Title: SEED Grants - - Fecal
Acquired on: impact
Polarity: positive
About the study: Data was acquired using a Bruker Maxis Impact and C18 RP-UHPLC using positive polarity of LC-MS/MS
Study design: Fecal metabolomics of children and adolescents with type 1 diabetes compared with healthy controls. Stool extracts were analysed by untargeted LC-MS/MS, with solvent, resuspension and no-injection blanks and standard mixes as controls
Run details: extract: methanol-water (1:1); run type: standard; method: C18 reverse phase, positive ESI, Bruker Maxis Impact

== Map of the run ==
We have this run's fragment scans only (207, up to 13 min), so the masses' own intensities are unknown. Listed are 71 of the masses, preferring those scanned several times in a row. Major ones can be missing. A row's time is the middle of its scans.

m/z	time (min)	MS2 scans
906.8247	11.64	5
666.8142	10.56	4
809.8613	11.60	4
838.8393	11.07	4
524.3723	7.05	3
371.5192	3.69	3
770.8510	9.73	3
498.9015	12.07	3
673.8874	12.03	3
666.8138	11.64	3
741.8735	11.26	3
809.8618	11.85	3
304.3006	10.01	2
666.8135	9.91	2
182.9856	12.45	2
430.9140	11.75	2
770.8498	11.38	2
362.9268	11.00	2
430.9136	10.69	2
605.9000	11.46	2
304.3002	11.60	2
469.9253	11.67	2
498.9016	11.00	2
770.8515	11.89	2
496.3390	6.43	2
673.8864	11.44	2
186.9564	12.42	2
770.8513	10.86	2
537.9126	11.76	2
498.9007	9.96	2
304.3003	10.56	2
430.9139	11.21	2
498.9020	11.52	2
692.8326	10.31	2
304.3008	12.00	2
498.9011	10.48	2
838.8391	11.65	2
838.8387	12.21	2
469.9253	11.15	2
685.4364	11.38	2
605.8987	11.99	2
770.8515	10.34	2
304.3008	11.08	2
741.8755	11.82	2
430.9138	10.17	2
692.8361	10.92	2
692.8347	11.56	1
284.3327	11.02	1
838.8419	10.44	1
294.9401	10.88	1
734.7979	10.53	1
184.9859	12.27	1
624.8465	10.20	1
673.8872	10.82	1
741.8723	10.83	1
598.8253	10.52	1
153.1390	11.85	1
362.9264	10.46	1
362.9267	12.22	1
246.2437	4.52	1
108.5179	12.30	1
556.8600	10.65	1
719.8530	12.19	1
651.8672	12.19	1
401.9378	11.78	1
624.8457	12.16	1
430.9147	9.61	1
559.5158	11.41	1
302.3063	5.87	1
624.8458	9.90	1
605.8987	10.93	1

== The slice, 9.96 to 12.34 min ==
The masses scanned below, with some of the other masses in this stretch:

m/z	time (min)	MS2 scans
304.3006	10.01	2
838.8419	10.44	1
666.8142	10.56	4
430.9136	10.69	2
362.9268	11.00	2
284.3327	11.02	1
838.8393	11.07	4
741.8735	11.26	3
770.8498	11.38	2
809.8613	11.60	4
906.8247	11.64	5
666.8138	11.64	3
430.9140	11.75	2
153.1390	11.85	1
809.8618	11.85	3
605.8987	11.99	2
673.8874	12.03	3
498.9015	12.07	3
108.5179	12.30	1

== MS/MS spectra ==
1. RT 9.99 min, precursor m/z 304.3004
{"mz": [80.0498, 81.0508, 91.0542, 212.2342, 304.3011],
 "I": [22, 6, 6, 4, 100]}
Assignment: Likely Cetylpyridinium, CCCCCCCCCCCCCCCC[n+]1ccccc1 or a close isomer (C21H38N, [M]+). (p = 0.82). Likely class: Pyridines and derivatives.
Annotated peaks:
80.0498: C5H6N+
91.0542: C7H7+
304.3011: C21H38N+ (precursor)
Structure candidates for C21H38N [M]+, most likely first:
Cetylpyridinium, CCCCCCCCCCCCCCCC[n+]1ccccc1, p=0.47
other, p=0.53

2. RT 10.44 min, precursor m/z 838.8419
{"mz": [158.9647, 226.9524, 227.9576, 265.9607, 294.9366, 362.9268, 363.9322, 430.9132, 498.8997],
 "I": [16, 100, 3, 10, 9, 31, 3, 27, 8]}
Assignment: Likely salt cluster ion. (p = 0.89)

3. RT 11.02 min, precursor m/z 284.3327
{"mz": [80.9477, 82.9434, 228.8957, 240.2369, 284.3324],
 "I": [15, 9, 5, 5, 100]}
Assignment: Best ion formula, uncertain: C19H42N+.

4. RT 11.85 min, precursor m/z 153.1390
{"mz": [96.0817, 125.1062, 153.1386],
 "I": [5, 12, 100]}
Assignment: Composition C9H17N2+; not identified further. (p = 1.00).
Annotated peaks:
96.0817: C6H10N+ loss of C3H7N
125.1062: C7H13N2+ loss of C2H4
153.1386: C9H17N2+ (precursor)

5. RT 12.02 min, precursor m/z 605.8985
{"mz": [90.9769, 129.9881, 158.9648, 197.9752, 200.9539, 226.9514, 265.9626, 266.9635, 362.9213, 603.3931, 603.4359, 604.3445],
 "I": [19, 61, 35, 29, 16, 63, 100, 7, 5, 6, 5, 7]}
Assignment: Likely inorganic or metal-containing ion. (p = 0.80)

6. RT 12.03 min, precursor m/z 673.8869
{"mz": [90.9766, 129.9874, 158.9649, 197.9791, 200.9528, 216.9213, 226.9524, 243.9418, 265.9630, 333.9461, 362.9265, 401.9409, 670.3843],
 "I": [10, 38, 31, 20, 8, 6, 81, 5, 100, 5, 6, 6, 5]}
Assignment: Likely inorganic or metal-containing ion. (p = 0.80)

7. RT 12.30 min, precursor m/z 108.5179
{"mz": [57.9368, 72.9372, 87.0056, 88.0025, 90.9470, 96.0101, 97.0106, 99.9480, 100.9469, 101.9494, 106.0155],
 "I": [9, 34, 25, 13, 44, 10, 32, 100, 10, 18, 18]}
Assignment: Likely inorganic or metal-containing ion. (p = 0.80)

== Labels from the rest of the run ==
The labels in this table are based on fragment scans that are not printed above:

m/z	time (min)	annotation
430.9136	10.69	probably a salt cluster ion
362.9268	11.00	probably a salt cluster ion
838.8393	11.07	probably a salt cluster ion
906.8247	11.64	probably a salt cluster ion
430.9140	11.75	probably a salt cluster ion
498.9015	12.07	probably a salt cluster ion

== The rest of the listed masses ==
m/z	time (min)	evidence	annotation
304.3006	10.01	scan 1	likely Cetylpyridinium or an isomer, C21H38N [M]+, usually a lab contaminant
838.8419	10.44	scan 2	probably a salt cluster ion
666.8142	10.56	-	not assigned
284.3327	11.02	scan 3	tentatively C19H42N+
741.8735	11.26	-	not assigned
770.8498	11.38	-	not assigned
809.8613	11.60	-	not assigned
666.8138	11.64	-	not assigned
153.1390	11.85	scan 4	C9H17N2+
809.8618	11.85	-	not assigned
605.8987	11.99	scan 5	probably an inorganic or metal-containing ion
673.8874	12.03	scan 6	probably an inorganic or metal-containing ion
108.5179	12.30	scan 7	probably an inorganic or metal-containing ion